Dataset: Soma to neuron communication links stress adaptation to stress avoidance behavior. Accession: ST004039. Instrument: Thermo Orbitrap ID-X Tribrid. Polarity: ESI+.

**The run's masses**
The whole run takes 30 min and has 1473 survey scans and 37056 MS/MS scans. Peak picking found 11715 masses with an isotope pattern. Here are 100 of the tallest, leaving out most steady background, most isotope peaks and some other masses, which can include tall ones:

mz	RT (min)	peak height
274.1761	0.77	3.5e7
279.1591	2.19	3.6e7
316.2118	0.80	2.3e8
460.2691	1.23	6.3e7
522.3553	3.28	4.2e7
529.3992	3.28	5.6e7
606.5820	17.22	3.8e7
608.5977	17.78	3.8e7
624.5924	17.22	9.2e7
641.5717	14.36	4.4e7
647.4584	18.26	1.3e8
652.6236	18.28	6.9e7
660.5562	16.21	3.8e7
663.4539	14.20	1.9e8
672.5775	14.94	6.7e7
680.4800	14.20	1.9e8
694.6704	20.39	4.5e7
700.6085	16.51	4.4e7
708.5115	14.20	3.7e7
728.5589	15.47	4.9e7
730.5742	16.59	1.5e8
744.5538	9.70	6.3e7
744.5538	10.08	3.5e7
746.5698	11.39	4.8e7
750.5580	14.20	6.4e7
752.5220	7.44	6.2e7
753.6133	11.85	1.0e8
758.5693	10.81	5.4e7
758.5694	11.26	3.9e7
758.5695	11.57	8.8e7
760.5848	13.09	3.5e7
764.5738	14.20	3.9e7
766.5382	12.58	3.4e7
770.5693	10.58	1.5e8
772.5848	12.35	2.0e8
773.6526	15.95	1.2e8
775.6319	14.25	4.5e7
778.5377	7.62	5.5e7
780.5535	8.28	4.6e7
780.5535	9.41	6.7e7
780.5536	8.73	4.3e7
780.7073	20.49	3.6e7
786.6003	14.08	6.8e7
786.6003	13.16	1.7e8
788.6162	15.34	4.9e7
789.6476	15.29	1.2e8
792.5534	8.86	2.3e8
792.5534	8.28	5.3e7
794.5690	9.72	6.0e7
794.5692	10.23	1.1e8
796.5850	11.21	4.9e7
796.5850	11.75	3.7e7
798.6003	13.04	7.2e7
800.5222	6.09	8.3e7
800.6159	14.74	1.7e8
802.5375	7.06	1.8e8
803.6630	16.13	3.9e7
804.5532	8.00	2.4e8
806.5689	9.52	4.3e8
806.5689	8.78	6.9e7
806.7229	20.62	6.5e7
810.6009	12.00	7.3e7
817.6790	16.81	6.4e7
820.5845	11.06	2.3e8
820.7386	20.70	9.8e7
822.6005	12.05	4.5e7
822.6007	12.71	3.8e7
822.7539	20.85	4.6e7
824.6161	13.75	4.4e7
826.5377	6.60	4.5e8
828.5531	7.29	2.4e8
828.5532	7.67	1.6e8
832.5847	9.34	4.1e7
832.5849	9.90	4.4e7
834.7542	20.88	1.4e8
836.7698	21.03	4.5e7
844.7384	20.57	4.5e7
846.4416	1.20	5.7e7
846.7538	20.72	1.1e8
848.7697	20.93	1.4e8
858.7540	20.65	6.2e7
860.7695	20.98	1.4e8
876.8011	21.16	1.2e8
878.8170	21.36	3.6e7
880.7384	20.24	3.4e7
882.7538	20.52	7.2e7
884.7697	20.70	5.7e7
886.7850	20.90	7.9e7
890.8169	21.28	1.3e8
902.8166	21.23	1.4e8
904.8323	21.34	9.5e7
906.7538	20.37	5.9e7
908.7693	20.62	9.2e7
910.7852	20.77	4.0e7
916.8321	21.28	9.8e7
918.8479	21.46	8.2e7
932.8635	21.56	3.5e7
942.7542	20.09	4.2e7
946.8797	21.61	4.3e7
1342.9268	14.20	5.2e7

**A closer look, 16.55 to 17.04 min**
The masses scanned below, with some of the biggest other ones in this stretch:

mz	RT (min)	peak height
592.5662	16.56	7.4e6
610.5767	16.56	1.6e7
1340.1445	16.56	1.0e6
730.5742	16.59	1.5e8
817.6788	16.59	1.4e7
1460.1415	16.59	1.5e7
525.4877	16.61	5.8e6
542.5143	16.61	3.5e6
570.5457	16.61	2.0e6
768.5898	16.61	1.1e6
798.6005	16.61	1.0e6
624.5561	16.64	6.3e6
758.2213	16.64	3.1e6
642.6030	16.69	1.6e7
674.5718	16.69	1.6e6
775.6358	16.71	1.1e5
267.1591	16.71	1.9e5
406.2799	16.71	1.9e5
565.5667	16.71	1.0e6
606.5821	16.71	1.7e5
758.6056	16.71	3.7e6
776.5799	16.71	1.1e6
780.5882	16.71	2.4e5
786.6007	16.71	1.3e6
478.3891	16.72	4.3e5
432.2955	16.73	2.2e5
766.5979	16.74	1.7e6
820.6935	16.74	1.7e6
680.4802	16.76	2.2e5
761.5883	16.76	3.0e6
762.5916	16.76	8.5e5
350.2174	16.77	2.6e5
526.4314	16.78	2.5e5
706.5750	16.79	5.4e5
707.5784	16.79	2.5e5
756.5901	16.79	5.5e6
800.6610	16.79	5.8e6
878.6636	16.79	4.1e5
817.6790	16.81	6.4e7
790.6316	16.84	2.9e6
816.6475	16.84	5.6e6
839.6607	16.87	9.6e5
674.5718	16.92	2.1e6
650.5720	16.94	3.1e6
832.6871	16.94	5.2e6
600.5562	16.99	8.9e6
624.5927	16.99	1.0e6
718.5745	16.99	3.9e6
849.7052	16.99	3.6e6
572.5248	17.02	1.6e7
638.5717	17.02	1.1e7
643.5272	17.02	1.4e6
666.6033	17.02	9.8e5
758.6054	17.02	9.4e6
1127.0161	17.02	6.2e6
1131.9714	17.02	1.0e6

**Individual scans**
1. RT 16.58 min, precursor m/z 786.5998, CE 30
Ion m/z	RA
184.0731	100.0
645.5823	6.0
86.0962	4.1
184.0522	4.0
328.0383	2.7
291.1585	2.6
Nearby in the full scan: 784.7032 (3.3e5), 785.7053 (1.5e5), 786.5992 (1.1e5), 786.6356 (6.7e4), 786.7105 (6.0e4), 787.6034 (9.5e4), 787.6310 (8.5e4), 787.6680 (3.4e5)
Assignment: Composition C44H85NO8P+; not identified further. Confidence 1.00.
Annotated peaks:
m/z 645.5823 C42H77O4+
m/z 184.0731 C5H15NO4P+
m/z 86.0962 C5H12N+

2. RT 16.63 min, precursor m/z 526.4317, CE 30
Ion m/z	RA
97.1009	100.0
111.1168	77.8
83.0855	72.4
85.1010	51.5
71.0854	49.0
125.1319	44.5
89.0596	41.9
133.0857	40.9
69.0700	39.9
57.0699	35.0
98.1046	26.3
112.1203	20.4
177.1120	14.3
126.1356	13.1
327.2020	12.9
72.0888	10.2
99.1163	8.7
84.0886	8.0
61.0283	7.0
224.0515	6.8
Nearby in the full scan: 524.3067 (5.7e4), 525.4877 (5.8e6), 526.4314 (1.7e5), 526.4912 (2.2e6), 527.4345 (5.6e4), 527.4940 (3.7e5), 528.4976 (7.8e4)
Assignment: Likely formula C27H56O8 ([M+NH4]+, ion C27H60NO8+). Confidence 0.97.
Annotated peaks:
m/z 125.1319 C9H17+
m/z 111.1168 C8H15+
m/z 99.1163 C7H15+
m/z 97.1009 C7H13+
m/z 85.1010 C6H13+
m/z 83.0855 C6H11+
m/z 71.0854 C5H11+
m/z 69.0700 C5H9+
m/z 61.0283 C2H5O2+
m/z 57.0699 C4H9+
Ranked candidates for C27H56O8 [M+NH4]+:
CCCCCCCCCCCCCOCCOCCOCCOCCOCCOCCOCCO, p=18%
CC(C)CCCCCCCCCCOCCOCCOCCOCCOCCOCCOCCO, p=14%
other, p=68%

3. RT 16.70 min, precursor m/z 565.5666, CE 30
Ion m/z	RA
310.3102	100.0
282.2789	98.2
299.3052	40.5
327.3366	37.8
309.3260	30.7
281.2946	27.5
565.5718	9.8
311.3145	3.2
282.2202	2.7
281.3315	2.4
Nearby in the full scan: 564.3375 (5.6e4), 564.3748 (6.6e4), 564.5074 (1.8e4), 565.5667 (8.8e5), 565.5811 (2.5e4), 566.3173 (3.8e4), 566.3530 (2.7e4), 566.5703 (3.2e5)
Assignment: Composition C36H73N2O2+; not identified further. Confidence 1.00.
Annotated peaks:
m/z 565.5718 C36H73N2O2+ precursor
m/z 327.3366 C20H43N2O+
m/z 310.3102 C20H40NO+
m/z 309.3260 C20H41N2+
m/z 299.3052 C18H39N2O+
m/z 282.2789 C18H36NO+
m/z 281.2946 C18H37N2+

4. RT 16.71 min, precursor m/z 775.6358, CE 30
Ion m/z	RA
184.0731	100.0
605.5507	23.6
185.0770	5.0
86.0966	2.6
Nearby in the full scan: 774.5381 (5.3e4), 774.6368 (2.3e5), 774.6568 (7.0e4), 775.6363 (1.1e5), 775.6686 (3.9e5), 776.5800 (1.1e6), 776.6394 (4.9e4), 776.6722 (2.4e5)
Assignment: Probably SM 38:1;O3, C43H88N2O7P, as [M]+. Confidence 0.83. The spectrum may be mixed.
Annotated peaks:
m/z 605.5507 C39H73O4+
m/z 184.0731 C5H15NO4P+

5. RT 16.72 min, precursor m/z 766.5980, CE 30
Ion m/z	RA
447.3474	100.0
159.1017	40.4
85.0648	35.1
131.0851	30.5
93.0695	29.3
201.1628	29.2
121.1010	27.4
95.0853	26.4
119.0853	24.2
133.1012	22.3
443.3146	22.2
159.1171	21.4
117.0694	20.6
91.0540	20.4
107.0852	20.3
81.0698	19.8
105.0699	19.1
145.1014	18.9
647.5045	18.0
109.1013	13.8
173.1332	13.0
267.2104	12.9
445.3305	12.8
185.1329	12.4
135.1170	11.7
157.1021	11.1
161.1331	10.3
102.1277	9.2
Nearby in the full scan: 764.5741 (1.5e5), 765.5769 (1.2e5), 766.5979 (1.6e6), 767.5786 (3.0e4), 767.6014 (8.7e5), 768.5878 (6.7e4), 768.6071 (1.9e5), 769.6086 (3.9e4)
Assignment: Best ion formula, uncertain: C48H80NO6+.
Annotated peaks:
m/z 647.5045 C46H65NO+•
m/z 447.3474 C28H47O4+
m/z 445.3305 C28H45O4+
m/z 443.3146 C28H43O4+
m/z 267.2104 C20H27+
m/z 201.1628 C15H21+
m/z 185.1329 C14H17+
m/z 173.1332 C13H17+
m/z 161.1331 C12H17+
m/z 159.1171 C12H15+
m/z 159.1017 C8H15O3+
m/z 145.1014 C11H13+
m/z 135.1170 C10H15+
m/z 133.1012 C10H13+
m/z 131.0851 C10H11+
m/z 121.1010 C9H13+
m/z 119.0853 C9H11+
m/z 117.0694 C9H9+
m/z 109.1013 C8H13+
m/z 107.0852 C8H11+
m/z 105.0699 C8H9+
m/z 95.0853 C7H11+
m/z 93.0695 C7H9+
m/z 91.0540 C7H7+
m/z 85.0648 C5H9O+
m/z 81.0698 C6H9+

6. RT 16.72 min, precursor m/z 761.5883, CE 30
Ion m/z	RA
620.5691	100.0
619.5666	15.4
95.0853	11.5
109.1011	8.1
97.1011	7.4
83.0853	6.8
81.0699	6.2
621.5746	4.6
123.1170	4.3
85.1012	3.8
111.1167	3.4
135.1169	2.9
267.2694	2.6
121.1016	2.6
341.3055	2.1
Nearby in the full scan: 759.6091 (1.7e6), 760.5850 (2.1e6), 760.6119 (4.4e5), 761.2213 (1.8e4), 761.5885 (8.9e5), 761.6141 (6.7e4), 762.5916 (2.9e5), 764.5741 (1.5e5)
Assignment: Composition C42H83NO8P+; not identified further. What was isolated is the M+1 isotope of that ion.

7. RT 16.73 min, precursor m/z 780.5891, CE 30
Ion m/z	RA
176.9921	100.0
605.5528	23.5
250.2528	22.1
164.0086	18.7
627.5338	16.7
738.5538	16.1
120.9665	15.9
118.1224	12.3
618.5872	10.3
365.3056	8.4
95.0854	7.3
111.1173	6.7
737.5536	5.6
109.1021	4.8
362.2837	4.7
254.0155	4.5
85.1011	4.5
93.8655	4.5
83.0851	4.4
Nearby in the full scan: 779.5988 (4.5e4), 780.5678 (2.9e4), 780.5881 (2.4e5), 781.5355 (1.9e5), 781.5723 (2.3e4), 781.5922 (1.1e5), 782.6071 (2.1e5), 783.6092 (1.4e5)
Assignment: Tentatively the lipid PE O-38:2 (C43H84NO7P, [M+Na]+). This ion alone may not settle the call. Confidence 0.51.
Annotated peaks:
m/z 627.5338 C41H71O4+
m/z 605.5528 C42H71NO+•
m/z 362.2837 C26H36N+
m/z 250.2528 C17H32N+
m/z 176.9921 C3H7NaO5P+
m/z 164.0086 C2H8NNaO4P+
m/z 118.1224 C6H16NO+
m/z 111.1173 C8H15+
m/z 95.0854 C7H11+
m/z 85.1011 C6H13+
m/z 83.0851 C6H11+

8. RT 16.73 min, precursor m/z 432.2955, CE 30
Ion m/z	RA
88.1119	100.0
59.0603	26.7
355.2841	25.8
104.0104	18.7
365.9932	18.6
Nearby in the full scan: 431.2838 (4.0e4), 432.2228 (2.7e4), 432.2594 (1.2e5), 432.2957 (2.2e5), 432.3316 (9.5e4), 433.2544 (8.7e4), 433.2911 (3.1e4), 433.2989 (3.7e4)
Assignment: Best ion formula, uncertain: C22H42NO7+. A better scan would help confirm this. Confidence 0.71. The spectrum may be mixed.
Annotated peaks:
m/z 355.2841 C21H39O4+ (loss of CH3NO3)
m/z 88.1119 C5H14N+

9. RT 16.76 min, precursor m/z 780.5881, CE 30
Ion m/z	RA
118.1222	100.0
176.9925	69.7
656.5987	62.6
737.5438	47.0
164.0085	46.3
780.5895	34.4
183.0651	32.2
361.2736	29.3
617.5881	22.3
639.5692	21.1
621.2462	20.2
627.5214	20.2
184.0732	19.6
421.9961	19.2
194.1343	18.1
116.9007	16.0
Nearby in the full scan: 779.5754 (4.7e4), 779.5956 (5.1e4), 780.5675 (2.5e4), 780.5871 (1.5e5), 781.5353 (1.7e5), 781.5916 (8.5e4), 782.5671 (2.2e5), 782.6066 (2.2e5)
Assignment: Precursor loses C2H8NO4P to 639.5692. Low-mass fragments fit 118.1222 C6H16NO+.

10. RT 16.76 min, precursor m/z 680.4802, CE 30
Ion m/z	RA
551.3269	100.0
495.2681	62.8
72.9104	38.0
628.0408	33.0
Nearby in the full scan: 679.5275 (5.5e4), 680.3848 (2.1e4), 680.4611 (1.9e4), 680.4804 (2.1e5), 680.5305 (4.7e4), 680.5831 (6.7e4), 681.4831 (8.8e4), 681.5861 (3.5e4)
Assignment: Best ion formula, uncertain: C42H67NO4P+. A better scan would help confirm this.

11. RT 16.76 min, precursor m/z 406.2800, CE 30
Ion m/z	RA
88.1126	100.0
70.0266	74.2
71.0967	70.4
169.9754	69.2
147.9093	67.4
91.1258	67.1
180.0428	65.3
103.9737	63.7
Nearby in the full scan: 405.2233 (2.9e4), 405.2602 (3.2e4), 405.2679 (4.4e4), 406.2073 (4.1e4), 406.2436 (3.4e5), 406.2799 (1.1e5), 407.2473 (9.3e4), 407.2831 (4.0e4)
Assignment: Best ion formula, uncertain: C20H40NO7+. A better scan would help confirm this. The spectrum may be mixed.

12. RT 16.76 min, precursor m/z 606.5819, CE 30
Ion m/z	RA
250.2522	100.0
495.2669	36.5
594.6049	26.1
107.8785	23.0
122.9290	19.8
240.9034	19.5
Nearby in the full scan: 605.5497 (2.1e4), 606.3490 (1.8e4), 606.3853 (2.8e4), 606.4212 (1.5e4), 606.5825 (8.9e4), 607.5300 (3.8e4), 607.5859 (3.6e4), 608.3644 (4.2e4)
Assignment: Probably Cer 39:2;O2, C39H75NO3, as [M+H]+.

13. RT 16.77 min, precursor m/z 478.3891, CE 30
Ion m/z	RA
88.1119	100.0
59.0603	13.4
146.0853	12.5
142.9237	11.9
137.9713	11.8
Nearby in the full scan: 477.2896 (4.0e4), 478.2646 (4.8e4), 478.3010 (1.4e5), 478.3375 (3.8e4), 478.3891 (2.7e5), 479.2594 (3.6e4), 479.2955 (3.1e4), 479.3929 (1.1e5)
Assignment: Best ion formula, uncertain: C29H52NO4+. Confidence 0.53.
Annotated peaks:
m/z 88.1119 C5H14N+

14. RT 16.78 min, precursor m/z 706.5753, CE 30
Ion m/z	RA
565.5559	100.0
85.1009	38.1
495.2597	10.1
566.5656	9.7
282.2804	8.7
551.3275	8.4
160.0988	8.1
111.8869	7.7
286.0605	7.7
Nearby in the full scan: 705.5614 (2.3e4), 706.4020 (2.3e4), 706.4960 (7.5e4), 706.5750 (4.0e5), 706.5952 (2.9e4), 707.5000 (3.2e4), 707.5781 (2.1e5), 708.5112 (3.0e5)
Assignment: Composition C39H81NO7P+; not identified further. Confidence 0.96.
Annotated peaks:
m/z 565.5559 C37H73O3+
m/z 85.1009 C6H13+

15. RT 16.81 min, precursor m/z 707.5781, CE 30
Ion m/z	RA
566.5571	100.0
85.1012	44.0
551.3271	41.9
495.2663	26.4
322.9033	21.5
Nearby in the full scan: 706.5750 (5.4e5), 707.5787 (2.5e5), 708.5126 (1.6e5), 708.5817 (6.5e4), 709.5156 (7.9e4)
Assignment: Composition C39H81NO7P+; not identified further. What was isolated is the M+1 isotope of that ion.

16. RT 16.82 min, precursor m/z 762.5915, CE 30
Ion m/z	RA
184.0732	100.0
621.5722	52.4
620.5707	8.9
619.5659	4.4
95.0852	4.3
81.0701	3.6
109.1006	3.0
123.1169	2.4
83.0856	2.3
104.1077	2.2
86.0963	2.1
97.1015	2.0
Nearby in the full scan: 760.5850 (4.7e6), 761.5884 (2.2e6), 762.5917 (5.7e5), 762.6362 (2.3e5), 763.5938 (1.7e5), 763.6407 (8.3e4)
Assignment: Best ion formula, uncertain: C42H83NO8P+. What was isolated is the M+2 isotope of that ion. Confidence 0.51.

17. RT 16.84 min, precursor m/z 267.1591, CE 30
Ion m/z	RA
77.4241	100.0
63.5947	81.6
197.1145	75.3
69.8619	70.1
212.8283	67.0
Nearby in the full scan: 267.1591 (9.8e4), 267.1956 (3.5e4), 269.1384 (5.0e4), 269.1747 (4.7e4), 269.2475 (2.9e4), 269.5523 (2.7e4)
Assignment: Best ion formula, uncertain: C15H23O4+. A better scan would help confirm this. Some main peaks are unassigned, so the spectrum may be mixed.

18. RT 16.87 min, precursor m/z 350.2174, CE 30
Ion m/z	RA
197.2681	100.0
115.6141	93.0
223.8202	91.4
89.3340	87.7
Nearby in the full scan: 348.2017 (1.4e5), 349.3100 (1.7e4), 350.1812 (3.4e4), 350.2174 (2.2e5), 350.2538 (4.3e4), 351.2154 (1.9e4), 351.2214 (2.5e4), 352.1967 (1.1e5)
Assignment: Best ion formula, uncertain: C16H32NO7+. This ion alone may not settle the call. Some main peaks are unassigned, so the spectrum may be mixed.

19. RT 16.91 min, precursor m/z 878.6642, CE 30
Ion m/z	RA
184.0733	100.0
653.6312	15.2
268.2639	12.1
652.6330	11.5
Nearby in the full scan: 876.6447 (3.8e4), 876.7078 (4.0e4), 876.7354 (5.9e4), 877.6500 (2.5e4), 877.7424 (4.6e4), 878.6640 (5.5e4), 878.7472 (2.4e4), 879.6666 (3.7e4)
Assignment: Best ion formula, uncertain: C51H93NO8P+.
Annotated peaks:
m/z 268.2639 C17H34NO+
m/z 184.0733 C5H15NO4P+

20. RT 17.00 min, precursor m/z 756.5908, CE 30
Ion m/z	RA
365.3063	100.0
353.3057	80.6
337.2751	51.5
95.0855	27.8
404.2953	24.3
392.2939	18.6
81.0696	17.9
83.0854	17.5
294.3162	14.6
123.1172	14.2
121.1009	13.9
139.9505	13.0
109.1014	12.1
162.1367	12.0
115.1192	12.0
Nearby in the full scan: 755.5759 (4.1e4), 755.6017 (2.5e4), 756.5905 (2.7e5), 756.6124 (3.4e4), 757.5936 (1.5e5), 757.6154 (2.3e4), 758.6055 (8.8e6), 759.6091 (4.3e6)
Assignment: Likely formula C43H82NO7P ([M+H]+, ion C43H83NO7P+). Confidence 0.95. Likely class: Glycerophospholipids.
Annotated peaks:
m/z 404.2953 C28H38NO+
m/z 392.2939 C27H38NO+
m/z 365.3063 C26H39N+•
m/z 337.2751 C24H35N+•
m/z 123.1172 C9H15+
m/z 121.1009 C9H13+
m/z 109.1014 C8H13+
m/z 95.0855 C7H11+
m/z 83.0854 C6H11+
m/z 81.0696 C6H9+

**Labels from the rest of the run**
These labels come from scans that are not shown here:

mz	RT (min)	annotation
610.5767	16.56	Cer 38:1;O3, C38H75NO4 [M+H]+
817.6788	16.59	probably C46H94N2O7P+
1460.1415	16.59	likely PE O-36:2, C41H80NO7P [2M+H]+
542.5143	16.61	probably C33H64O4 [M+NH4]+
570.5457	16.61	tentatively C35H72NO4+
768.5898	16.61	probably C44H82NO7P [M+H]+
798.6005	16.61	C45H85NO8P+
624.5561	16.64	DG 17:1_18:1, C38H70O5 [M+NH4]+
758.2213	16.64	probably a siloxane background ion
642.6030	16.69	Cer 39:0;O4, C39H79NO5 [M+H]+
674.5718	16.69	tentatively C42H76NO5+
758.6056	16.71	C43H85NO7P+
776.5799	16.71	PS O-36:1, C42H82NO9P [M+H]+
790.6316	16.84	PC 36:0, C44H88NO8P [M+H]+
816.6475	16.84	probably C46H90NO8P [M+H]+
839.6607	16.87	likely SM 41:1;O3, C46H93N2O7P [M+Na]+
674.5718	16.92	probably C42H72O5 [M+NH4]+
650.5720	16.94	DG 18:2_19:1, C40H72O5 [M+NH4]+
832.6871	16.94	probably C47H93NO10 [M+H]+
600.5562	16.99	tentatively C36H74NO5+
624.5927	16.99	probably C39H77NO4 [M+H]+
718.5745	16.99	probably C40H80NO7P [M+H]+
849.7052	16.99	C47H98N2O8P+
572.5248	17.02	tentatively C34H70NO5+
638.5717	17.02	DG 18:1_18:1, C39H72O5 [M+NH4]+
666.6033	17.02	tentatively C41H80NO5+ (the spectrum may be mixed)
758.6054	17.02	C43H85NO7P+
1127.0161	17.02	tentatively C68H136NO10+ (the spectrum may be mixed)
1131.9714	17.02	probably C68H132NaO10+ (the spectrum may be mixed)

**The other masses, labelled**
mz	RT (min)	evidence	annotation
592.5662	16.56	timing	probably [M+H-H2O]+ of the molecule that gives 610.5767 (Cer 38:1;O3)
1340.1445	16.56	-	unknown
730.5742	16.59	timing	probably [M+H]+ of the molecule that gives 1460.1415 (likely PE O-36:2)
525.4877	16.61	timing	probably [M+H]+ of the molecule that gives 542.5143 (C33H64O4)
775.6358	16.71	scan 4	likely SM 38:1;O3, C43H88N2O7P [M]+ (the spectrum may be mixed)
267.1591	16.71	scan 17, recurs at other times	tentatively C15H23O4+ (the spectrum may be mixed) (perhaps background, or a peak's tail)
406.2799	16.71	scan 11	tentatively C20H40NO7+ (the spectrum may be mixed)
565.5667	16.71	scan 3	C36H73N2O2+
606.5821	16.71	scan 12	likely Cer 39:2;O2, C39H75NO3 [M+H]+
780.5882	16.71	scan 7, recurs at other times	tentatively PE O-38:2, C43H84NO7P [M+Na]+ (perhaps background, or a peak's tail)
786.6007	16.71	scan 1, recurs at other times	C44H85NO8P+ (perhaps background, or a peak's tail)
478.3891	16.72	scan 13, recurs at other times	tentatively C29H52NO4+ (perhaps background, or a peak's tail)
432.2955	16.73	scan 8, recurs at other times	tentatively C22H42NO7+ (the spectrum may be mixed) (perhaps background, or a peak's tail)
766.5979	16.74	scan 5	tentatively C48H80NO6+
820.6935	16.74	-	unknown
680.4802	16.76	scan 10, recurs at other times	tentatively C42H67NO4P+ (perhaps background, or a peak's tail)
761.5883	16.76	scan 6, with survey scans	probably an isotope peak of 760.5848
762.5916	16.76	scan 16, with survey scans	probably an isotope peak of 760.5848
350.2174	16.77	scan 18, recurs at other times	tentatively C16H32NO7+ (the spectrum may be mixed) (perhaps background, or a peak's tail)
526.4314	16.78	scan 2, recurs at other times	probably C27H56O8 [M+NH4]+ (perhaps background, or a peak's tail)
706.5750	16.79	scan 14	C39H81NO7P+
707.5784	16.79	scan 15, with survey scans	probably an isotope peak of 706.5750
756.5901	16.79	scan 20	probably C43H82NO7P [M+H]+
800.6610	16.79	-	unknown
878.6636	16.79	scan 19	tentatively C51H93NO8P+
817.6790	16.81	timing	probably [M+H]+ of the molecule that gives 839.6607 (likely SM 41:1;O3)
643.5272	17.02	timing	probably [M+Na]+ of the molecule that gives 638.5717 (DG 18:1_18:1)

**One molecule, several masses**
- At 16.56 min, 2 masses probably come from one molecule, Cer 38:1;O3 (C38H75NO4): 610.5767 [M+H]+ and 592.5662 [M+H-H2O]+.
- At 16.59 min, 2 masses probably come from one molecule, likely PE O-36:2 (C41H80NO7P): 1460.1415 [2M+H]+ and 730.5742 [M+H]+.
- At 16.61 min, 2 masses probably come from one molecule, C33H64O4: 542.5143 [M+NH4]+ and 525.4877 [M+H]+.
- At 16.87 min, 2 masses probably come from one molecule, likely SM 41:1;O3 (C46H93N2O7P): 839.6607 [M+Na]+ and 817.6790 [M+H]+.
- At 17.02 min, 2 masses probably come from one molecule, DG 18:1_18:1 (C39H72O5): 638.5717 [M+NH4]+ and 643.5272 [M+Na]+.